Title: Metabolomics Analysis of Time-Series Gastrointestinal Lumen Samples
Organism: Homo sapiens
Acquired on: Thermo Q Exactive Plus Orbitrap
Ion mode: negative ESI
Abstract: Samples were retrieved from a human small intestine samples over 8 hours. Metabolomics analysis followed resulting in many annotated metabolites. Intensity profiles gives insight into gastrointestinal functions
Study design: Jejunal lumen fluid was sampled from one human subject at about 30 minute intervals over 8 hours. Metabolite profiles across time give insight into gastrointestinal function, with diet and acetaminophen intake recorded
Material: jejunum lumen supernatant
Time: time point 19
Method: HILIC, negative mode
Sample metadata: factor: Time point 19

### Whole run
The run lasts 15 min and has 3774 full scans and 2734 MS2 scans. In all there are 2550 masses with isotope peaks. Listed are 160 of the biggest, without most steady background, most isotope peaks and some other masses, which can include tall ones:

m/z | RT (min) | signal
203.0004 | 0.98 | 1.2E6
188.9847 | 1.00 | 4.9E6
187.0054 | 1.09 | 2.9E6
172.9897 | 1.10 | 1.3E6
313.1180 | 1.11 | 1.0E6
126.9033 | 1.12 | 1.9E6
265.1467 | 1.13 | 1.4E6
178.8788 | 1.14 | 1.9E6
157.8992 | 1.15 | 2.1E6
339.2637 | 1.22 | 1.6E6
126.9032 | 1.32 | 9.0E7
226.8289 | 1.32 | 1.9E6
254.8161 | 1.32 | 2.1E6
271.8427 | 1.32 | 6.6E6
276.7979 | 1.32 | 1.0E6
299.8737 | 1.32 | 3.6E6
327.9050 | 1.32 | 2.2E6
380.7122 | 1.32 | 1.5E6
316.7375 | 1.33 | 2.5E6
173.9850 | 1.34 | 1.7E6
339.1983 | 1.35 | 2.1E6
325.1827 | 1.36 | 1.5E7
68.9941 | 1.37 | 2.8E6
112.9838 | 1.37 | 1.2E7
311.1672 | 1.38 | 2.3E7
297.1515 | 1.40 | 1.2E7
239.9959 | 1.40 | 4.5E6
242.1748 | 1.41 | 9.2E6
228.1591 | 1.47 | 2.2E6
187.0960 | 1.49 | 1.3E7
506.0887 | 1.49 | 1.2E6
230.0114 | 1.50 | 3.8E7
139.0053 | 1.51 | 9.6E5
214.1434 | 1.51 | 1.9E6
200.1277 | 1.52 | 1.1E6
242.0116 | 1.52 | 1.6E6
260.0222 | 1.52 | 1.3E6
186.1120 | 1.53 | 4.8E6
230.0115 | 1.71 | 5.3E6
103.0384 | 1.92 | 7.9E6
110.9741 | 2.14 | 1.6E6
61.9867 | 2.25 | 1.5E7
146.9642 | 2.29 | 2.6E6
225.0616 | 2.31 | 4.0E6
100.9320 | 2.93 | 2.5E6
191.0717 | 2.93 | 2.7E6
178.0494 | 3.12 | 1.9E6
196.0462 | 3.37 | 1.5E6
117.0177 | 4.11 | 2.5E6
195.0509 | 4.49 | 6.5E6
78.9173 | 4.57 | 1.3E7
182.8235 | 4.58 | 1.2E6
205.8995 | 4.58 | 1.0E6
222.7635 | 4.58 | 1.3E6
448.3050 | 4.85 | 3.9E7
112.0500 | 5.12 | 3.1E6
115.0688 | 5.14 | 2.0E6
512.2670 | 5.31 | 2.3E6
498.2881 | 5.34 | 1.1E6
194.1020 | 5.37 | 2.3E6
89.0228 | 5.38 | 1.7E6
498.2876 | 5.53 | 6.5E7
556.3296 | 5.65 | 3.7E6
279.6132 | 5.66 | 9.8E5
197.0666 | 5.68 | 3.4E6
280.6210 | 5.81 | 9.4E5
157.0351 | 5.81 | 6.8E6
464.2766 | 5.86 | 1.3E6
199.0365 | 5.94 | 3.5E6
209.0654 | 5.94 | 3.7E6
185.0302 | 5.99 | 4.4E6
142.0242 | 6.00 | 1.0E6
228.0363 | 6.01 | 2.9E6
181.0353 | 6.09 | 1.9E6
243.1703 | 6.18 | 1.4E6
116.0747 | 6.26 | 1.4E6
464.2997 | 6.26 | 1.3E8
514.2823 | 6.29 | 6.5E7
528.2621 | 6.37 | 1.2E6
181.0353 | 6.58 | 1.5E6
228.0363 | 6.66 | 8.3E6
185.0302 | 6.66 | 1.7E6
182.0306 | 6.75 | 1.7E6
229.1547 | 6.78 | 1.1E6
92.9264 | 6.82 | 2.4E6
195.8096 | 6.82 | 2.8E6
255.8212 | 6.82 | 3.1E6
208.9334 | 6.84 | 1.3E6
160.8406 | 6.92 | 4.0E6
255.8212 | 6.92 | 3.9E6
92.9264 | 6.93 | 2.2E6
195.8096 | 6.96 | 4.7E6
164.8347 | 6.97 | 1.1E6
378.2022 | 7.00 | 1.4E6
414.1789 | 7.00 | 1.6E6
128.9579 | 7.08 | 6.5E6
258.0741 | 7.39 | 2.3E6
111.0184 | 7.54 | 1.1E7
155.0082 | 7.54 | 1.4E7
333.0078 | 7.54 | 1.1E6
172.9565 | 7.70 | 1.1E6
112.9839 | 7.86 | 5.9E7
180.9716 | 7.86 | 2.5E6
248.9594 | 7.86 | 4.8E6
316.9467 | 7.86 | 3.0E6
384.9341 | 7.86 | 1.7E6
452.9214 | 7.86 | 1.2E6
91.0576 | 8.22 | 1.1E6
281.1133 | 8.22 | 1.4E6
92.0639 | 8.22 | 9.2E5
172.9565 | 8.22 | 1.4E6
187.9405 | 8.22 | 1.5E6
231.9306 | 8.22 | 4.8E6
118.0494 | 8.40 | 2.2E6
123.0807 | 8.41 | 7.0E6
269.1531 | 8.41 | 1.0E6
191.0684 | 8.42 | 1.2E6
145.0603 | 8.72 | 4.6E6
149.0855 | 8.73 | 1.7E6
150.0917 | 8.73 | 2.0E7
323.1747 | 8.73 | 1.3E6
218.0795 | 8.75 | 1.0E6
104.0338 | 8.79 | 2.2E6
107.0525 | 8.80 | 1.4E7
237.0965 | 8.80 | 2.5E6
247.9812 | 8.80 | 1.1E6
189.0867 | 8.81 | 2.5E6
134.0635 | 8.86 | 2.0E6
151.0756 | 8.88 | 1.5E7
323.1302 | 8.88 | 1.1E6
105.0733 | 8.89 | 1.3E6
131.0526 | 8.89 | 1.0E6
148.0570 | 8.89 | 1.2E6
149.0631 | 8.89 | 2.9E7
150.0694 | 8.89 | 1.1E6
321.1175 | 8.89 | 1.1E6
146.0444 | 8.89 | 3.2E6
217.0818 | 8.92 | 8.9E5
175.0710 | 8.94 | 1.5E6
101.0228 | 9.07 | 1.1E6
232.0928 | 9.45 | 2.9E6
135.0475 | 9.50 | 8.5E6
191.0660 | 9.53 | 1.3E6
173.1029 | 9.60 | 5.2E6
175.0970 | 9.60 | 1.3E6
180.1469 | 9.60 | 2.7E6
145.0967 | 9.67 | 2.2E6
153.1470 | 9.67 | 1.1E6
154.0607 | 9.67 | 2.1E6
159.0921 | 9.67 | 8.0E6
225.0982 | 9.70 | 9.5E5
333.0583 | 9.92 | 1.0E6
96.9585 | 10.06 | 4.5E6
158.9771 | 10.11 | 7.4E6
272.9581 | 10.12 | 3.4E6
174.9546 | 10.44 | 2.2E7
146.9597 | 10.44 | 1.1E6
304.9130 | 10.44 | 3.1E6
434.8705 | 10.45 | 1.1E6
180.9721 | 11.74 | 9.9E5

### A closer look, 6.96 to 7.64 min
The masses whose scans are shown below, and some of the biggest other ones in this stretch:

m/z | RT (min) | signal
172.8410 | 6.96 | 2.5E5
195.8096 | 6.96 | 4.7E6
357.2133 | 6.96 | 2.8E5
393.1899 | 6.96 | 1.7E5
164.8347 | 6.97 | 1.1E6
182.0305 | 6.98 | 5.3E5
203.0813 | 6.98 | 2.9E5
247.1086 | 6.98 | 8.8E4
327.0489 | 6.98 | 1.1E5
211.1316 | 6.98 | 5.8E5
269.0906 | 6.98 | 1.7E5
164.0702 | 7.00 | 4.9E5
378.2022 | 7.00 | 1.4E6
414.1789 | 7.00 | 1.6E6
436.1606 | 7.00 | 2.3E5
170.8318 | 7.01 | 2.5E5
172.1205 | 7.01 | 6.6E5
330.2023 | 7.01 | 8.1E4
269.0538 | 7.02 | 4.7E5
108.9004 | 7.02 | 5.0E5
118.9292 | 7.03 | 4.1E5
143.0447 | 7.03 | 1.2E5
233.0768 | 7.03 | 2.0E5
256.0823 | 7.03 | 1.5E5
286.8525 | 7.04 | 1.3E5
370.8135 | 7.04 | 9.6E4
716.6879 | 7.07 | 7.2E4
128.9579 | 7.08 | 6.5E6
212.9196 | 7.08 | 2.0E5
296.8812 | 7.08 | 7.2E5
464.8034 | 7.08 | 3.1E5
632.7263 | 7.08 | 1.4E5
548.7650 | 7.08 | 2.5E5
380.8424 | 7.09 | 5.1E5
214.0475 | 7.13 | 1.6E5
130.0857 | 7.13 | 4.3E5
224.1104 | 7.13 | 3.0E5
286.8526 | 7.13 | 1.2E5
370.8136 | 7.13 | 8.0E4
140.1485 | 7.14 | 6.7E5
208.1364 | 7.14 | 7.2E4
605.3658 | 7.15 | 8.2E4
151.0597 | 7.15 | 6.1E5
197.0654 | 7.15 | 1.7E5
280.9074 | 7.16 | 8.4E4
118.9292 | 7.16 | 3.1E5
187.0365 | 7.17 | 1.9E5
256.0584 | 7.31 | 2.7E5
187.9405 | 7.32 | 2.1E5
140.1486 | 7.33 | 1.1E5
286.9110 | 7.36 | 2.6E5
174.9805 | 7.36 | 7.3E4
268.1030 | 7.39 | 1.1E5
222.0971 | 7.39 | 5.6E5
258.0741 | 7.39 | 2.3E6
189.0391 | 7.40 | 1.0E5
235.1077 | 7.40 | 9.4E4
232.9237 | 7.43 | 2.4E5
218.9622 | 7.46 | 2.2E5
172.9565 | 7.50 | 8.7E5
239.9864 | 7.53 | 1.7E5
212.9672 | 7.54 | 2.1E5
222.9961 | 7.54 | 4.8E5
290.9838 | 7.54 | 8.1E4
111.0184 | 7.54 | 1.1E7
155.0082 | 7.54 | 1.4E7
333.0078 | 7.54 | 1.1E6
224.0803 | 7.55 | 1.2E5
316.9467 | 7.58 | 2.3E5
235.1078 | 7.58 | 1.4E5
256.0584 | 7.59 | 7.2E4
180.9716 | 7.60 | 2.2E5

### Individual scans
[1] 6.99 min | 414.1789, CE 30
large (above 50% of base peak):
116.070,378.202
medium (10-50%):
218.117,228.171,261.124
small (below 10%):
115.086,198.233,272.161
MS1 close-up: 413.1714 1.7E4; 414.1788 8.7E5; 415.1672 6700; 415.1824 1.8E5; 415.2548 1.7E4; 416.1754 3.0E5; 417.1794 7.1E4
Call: Likely Val-tyr-val, CC(C)C(N)C(=O)NC(Cc1ccc(O)cc1)C(=O)NC(C(=O)O)C(C)C or a close isomer (C19H29N3O5, [M+Cl]-). (p = 0.84). Likely class: Polypeptides.
Peak formulas, by exact mass:
  m/z 115.086 C5H11N2O-
  m/z 116.070 C5H10NO2-
  m/z 218.117 C13H16NO2-
  m/z 378.202 C19H28N3O5- loss of HCl

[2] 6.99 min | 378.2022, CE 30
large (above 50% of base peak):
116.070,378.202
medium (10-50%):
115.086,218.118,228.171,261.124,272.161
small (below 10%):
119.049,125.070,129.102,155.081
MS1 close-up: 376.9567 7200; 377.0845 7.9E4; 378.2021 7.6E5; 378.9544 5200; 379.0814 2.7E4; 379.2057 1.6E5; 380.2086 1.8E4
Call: Elutes with scan 1, and the two masses fit one molecule, C19H29N3O5, as [M+Cl]- there and [M-H]- here. The ion is then C19H28N3O5-.
Peak formulas, by exact mass:
  m/z 115.086 C5H11N2O-
  m/z 116.070 C5H10NO2-
  m/z 119.049 C8H7O-
  m/z 125.070 C6H9N2O-
  m/z 129.102 C6H13N2O-
  m/z 155.081 C7H11N2O2-
  m/z 218.118 C13H16NO2-
  m/z 261.124 C14H17N2O3-
  m/z 378.202 precursor

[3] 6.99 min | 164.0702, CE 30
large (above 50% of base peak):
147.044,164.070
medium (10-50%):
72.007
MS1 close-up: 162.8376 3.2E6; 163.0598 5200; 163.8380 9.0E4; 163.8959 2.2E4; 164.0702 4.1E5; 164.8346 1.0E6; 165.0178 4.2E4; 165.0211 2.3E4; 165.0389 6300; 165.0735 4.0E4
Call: C9H11NO2, seen as [M-H]-; assigned to Phenylalanine, NC(Cc1ccccc1)C(=O)O. (p = 0.97). Likely class: Carboxylic acids and derivatives.
Peak formulas, by exact mass:
  m/z 72.007 C2H2NO2- loss of C7H8
  m/z 147.044 C9H7O2- loss of NH3
  m/z 164.070 precursor
Chance of each structure for C9H11NO2 [M-H]-:
  Phenylalanine, NC(Cc1ccccc1)C(=O)O: 97%
  other: 3%

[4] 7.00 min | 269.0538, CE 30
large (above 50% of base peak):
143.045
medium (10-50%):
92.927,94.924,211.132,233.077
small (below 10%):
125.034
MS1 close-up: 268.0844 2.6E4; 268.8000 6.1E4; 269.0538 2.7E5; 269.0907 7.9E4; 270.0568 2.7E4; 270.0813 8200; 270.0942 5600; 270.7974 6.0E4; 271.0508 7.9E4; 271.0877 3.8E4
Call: Ion C8H14ClN2O6-, likely [M+Cl]- of C8H14N2O6; structure open. A better scan would help confirm this. (p = 0.89).
Peak formulas, by exact mass:
  m/z 125.034 C5H5N2O2-
  m/z 143.045 C5H7N2O3-
  m/z 233.077 C8H13N2O6- loss of HCl
Chance of each structure for C8H14N2O6 [M+Cl]-:
  O=CNCC(=O)NC1OC(CO)C(O)C1O: 22%
  O=CNCC(=O)NC1OCC(O)C(O)C1O (in silico): 9%
  NC(=O)CN(C=O)C1OC(CO)C(O)C1O: 5%
  other: 64%

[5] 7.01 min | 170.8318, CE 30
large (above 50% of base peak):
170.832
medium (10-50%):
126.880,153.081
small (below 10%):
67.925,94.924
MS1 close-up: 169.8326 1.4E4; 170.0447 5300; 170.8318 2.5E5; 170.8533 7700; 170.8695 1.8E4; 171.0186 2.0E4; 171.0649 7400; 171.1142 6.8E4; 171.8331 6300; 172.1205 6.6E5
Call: Likely inorganic or metal-containing ion. (p = 0.65)

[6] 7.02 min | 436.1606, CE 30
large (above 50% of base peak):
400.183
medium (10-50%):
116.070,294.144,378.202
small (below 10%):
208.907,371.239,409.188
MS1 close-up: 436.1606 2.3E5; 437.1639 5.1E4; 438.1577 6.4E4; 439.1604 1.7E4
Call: Ion formula C19H28ClN3NaO5-; adduct and structure open. This ion alone may not settle the call. (p = 0.97).
Peak formulas, by exact mass:
  m/z 116.070 C5H10NO2-
  m/z 378.202 C19H28N3O5- loss of ClNa
  m/z 400.183 C19H27N3NaO5- loss of HCl

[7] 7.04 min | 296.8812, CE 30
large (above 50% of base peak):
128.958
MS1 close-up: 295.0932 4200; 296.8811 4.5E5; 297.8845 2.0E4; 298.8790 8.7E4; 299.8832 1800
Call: Likely inorganic or metal-containing ion. (p = 0.65)

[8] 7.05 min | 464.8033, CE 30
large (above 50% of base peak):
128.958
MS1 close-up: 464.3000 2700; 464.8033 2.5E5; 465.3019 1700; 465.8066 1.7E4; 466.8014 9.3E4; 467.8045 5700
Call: Likely inorganic or metal-containing ion. (p = 0.65)

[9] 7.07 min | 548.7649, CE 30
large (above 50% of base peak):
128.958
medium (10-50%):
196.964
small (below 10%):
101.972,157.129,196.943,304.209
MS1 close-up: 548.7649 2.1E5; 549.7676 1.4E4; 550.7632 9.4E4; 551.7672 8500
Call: Likely inorganic or metal-containing ion. (p = 0.65)

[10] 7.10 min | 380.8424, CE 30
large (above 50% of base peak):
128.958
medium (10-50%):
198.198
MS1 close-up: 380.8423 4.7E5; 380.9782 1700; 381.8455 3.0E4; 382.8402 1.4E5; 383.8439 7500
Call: Likely inorganic or metal-containing ion. (p = 0.65)

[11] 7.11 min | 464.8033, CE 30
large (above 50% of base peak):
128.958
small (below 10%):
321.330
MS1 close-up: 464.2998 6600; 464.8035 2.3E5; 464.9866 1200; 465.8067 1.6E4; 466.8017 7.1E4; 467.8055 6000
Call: Likely inorganic or metal-containing ion. (p = 0.65)

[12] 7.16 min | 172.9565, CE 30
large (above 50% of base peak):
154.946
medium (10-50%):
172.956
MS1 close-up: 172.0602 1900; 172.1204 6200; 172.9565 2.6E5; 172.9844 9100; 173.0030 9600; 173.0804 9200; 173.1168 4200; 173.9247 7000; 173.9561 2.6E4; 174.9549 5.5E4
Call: Likely inorganic or metal-containing ion. A better scan would help confirm this. (p = 0.78)

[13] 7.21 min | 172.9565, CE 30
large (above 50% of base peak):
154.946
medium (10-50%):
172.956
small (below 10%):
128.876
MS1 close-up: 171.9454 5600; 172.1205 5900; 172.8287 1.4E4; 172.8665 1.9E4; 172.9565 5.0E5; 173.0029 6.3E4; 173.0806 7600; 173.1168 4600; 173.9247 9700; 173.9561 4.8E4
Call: Likely inorganic or metal-containing ion. A better scan would help confirm this. (p = 0.78)

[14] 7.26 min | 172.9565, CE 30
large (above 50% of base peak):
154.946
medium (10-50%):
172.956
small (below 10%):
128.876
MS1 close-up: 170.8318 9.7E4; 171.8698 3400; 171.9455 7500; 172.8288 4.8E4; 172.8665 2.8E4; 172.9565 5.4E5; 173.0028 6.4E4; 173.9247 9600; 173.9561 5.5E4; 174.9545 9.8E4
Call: Likely inorganic or metal-containing ion. A better scan would help confirm this. (p = 0.78)

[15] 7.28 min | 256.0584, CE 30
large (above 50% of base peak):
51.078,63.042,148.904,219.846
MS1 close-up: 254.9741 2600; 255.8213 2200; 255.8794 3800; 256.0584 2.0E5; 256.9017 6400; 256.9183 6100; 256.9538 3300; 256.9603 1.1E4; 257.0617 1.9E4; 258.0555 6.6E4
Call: Ion formula probably C8H15ClNO6-. A better scan would help confirm this. Much of the strong signal is not assigned to this ion.

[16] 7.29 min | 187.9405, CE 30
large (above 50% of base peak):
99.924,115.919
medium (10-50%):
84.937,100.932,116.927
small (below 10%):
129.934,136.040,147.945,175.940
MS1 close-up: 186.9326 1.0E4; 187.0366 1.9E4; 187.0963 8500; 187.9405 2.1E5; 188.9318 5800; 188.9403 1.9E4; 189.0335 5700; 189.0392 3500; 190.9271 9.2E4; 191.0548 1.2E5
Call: Likely inorganic or metal-containing ion. (p = 0.80)

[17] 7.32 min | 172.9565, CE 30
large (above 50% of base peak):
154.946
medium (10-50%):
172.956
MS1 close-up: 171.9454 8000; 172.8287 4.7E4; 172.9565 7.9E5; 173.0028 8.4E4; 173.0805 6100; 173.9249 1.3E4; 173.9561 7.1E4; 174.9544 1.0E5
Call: Likely inorganic or metal-containing ion. A better scan would help confirm this. (p = 0.78)

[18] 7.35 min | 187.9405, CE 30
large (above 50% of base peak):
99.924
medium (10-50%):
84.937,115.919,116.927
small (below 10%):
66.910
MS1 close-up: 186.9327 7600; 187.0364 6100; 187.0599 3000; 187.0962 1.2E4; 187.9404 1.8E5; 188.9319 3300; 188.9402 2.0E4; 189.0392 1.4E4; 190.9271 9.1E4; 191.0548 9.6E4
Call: Likely inorganic or metal-containing ion. (p = 0.80)

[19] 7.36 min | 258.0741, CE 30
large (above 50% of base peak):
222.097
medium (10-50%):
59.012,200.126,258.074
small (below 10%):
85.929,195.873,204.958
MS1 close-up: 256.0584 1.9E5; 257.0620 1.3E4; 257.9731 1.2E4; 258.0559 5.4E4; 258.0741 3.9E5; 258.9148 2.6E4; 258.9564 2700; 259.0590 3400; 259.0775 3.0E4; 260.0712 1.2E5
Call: Ion C8H17ClNO6-, likely [M+Cl]- of C8H17NO6; structure open. (p = 0.87). Likely class: Organooxygen compounds. This ion alone may not settle the call.
Peak formulas, by exact mass:
  m/z 59.012 C2H3O2-
  m/z 222.097 C8H16NO6- loss of HCl
  m/z 258.074 precursor

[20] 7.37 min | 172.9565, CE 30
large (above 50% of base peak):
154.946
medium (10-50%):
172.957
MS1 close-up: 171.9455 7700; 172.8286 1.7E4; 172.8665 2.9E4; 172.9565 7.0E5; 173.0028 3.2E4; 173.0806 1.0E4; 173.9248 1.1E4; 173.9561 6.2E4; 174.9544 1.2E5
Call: Likely inorganic or metal-containing ion. A better scan would help confirm this. (p = 0.78)

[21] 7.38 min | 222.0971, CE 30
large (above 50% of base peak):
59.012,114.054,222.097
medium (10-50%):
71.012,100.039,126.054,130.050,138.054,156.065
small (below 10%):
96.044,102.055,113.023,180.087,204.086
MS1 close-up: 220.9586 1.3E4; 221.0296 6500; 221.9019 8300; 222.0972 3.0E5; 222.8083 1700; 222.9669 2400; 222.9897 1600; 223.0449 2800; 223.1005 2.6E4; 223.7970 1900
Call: Appears at about the same time as scan 19, and together they fit one molecule, C8H17NO6, as [M+Cl]- there and [M-H]- here. So this ion is probably C8H16NO6-.
Peak formulas, by exact mass:
  m/z 59.012 C2H3O2-
  m/z 71.012 C3H3O2-
  m/z 96.044 C5H6NO-
  m/z 100.039 C4H6NO2-
  m/z 102.055 C4H8NO2-
  m/z 113.023 C5H5O3-
  m/z 114.054 C5H8NO2-
  m/z 126.054 C6H8NO2-
  m/z 130.050 C5H8NO3- loss of C3H8O3
  m/z 138.054 C7H8NO2-
  m/z 156.065 C7H10NO3-
  m/z 180.087 C6H14NO5- loss of C2H2O
  m/z 204.086 C8H14NO5- loss of H2O
  m/z 222.097 precursor

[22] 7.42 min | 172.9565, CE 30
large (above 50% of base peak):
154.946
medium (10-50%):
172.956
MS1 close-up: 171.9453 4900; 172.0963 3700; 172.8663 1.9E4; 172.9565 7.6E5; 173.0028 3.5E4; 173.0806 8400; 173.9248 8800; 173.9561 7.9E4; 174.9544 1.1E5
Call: Likely inorganic or metal-containing ion. A better scan would help confirm this. (p = 0.78)

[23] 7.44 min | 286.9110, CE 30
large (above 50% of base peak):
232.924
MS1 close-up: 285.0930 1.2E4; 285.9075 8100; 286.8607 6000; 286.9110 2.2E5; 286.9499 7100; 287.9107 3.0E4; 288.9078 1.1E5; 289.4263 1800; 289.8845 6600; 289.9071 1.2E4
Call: Likely inorganic or metal-containing ion. (p = 0.65)

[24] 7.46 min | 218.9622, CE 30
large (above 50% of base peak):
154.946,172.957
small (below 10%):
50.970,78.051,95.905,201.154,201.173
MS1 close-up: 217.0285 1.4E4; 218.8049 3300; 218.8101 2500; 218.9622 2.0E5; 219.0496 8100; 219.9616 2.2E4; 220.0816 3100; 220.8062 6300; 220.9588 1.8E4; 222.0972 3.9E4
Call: Neutral losses: CH2O2 to 172.957, CH2O2 + H2O to 154.946. Ranked ion formulas (unconfirmed): C8H5Cl2O3-, score 0.42. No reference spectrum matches.

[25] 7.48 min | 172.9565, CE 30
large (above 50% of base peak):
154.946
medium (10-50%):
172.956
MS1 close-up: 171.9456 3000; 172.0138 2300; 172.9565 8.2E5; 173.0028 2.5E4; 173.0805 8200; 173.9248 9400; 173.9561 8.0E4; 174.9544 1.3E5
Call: Likely inorganic or metal-containing ion. A better scan would help confirm this. (p = 0.78)

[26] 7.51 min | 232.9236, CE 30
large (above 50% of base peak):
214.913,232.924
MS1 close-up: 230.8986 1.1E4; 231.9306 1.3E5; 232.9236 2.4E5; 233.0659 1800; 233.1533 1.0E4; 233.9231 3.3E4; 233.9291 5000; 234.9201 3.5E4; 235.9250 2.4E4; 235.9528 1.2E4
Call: Likely inorganic or metal-containing ion. (p = 0.65)

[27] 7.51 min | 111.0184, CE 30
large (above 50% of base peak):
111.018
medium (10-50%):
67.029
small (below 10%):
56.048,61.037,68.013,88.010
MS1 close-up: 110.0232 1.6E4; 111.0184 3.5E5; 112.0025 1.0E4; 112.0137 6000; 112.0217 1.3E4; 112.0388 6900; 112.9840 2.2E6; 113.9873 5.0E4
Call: Ion C4H3N2O2-, likely [M-H]- of C4H4N2O2; structure open. (p = 0.78).
Peak formulas, by exact mass:
  m/z 67.029 C3H3N2- loss of CO2
  m/z 68.013 C3H2NO- loss of HNCO
  m/z 111.018 precursor
Chance of each structure for C4H4N2O2 [M-H]-:
  Uracil, O=c1cc[nH]c(=O)[nH]1: 32%
  3H-imidazole-4-carboxylic acid, O=C(O)c1c[nH]cn1: 5%
  1H-pyrazole-5-carboxylic acid, O=C(O)c1cc[nH]n1: 3%
  other: 60%

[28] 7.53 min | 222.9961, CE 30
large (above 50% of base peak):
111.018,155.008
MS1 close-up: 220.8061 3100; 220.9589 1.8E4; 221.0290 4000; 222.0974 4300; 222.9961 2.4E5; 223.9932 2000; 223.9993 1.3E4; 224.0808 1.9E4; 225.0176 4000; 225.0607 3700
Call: Ion C6H4N2NaO6-, likely [M-H+HCOONa]- of C5H4N2O4; structure open. This ion alone may not settle the call. (p = 0.84).
Peak formulas, by exact mass:
  m/z 111.018 C4H3N2O2-
  m/z 155.008 C5H3N2O4- loss of CHNaO2

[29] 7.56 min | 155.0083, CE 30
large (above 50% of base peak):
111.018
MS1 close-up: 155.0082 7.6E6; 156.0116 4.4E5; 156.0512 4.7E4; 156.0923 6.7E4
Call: Comes out with scan 28, and the two masses fit one molecule, C5H4N2O4, as [M-H+HCOONa]- there and [M-H]- here. [M-H]- of C5H4N2O4; best candidate, uncertain: Orotic acid, O=C(O)c1cc(O)nc(O)n1. A better scan would help confirm this. (p = 0.53).
Peak formulas, by exact mass:
  m/z 111.018 C4H3N2O2- loss of CO2
Chance of each structure for C5H4N2O4 [M-H]-:
  Orotic acid, O=C(O)c1cc(O)nc(O)n1: 53%
  other: 47%

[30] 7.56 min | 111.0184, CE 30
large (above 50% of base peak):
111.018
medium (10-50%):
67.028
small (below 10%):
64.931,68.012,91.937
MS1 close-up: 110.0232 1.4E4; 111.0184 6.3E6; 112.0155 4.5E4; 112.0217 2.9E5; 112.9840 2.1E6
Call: Comes out with scan 29, whose fragments include this mass, so it may be a piece broken off in the ion source. Going by this scan only: Ion formula probably C4H3N2O2-. (p = 0.55).
Peak formulas, by exact mass:
  m/z 67.028 C3H3N2- loss of CO2
  m/z 68.012 C3H2NO- loss of HNCO
  m/z 111.018 precursor
Chance of each structure for C4H4N2O2 [M-H]-:
  Uracil, O=c1cc[nH]c(=O)[nH]1: 32%
  other: 68%

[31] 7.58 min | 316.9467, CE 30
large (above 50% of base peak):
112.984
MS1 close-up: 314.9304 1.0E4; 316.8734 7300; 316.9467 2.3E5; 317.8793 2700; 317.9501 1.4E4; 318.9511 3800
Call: Likely inorganic or metal-containing ion. (p = 0.65)

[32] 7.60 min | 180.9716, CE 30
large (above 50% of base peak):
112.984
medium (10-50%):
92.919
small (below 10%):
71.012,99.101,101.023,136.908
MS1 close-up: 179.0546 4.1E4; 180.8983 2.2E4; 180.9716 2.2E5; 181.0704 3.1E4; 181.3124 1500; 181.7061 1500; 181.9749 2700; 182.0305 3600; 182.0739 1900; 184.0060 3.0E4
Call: Likely inorganic or metal-containing ion. (p = 0.80)

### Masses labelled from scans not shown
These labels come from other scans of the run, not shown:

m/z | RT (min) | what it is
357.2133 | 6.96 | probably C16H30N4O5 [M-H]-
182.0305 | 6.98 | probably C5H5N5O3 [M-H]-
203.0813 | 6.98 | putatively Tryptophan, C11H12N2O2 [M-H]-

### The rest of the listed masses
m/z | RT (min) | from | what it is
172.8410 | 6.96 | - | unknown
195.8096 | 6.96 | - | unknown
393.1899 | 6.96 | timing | probably [M+Cl]- of the molecule that gives 357.2133 (C16H30N4O5)
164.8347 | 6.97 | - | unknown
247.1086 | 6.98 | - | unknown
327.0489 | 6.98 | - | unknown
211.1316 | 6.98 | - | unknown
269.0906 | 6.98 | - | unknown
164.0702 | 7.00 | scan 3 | Phenylalanine, C9H11NO2 [M-H]-
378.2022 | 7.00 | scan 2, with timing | probably [M-H]- of the molecule that gives 414.1789 (likely Val-tyr-val or an isomer)
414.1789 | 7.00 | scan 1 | likely Val-tyr-val or an isomer, C19H29N3O5 [M+Cl]-
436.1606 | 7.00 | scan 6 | probably C19H28ClN3NaO5-
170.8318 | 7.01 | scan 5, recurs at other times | probably an inorganic or metal-containing ion (perhaps background, or a peak's tail)
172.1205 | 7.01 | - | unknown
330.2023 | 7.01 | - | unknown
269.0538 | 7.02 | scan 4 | probably C8H14N2O6 [M+Cl]-
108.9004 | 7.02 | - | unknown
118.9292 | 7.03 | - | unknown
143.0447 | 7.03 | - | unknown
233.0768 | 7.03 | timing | probably [M-H]- of the molecule that gives 269.0538 (C8H14N2O6)
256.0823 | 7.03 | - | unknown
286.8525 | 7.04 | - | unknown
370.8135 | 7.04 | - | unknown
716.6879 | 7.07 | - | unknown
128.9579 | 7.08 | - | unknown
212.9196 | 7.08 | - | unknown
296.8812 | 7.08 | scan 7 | probably an inorganic or metal-containing ion
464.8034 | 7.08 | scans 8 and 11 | probably an inorganic or metal-containing ion
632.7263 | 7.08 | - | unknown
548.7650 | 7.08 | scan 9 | probably an inorganic or metal-containing ion
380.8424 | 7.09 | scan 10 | probably an inorganic or metal-containing ion
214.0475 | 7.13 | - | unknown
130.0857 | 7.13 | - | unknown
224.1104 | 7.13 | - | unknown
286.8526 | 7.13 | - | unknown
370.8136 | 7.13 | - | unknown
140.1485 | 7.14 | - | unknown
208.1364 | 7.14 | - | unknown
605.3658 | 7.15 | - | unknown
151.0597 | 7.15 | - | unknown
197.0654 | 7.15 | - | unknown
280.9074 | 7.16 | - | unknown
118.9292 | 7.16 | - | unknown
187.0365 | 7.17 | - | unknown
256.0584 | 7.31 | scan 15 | tentatively C8H15ClNO6- (the spectrum may be mixed)
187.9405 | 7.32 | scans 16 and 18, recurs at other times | probably an inorganic or metal-containing ion (perhaps background, or a peak's tail)
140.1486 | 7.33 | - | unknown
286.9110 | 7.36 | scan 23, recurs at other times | probably an inorganic or metal-containing ion (perhaps background, or a peak's tail)
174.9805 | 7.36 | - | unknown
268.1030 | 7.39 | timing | probably [M+HCOO]- of the molecule that gives 258.0741 (C8H17NO6)
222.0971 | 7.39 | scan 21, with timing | probably [M-H]- of the molecule that gives 258.0741 (C8H17NO6)
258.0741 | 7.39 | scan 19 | probably C8H17NO6 [M+Cl]-
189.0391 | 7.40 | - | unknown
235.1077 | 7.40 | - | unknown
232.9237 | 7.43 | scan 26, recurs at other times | probably an inorganic or metal-containing ion (perhaps background, or a peak's tail)
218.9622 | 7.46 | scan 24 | unknown
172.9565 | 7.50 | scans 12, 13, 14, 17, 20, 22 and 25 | probably an inorganic or metal-containing ion
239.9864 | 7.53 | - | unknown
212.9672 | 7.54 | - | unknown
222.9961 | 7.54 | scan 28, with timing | probably [M-H+HCOONa]- of the molecule that gives 155.0082 (tentatively Orotic acid)
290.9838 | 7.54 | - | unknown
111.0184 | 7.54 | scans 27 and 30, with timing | C4H3N2O2-, probably an in-source fragment of the molecule that gives 155.0082 (tentatively Orotic acid)
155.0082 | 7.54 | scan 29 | tentatively Orotic acid, C5H4N2O4 [M-H]-
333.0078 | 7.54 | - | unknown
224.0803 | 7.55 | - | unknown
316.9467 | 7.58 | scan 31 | probably an inorganic or metal-containing ion
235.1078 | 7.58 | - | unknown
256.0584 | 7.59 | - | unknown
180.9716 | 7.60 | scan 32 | probably an inorganic or metal-containing ion

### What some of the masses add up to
- At 6.96 min, 2 masses probably come from one molecule, C16H30N4O5: 357.2133 [M-H]- and 393.1899 [M+Cl]-.
- At 7.00 min, 2 masses probably come from one molecule, likely Val-tyr-val or an isomer (C19H29N3O5): 414.1789 [M+Cl]- and 378.2022 [M-H]-.
- At 7.02 min, 2 masses probably come from one molecule, C8H14N2O6: 269.0538 [M+Cl]- and 233.0768 [M-H]-.
- At 7.39 min, 3 masses probably come from one molecule, C8H17NO6: 258.0741 [M+Cl]-, 222.0971 [M-H]- and 268.1030 [M+HCOO]-.
- At 7.54 min, 3 masses probably come from one molecule, tentatively Orotic acid (C5H4N2O4): 155.0082 [M-H]-, 222.9961 [M-H+HCOONa]- and 111.0184 fragment.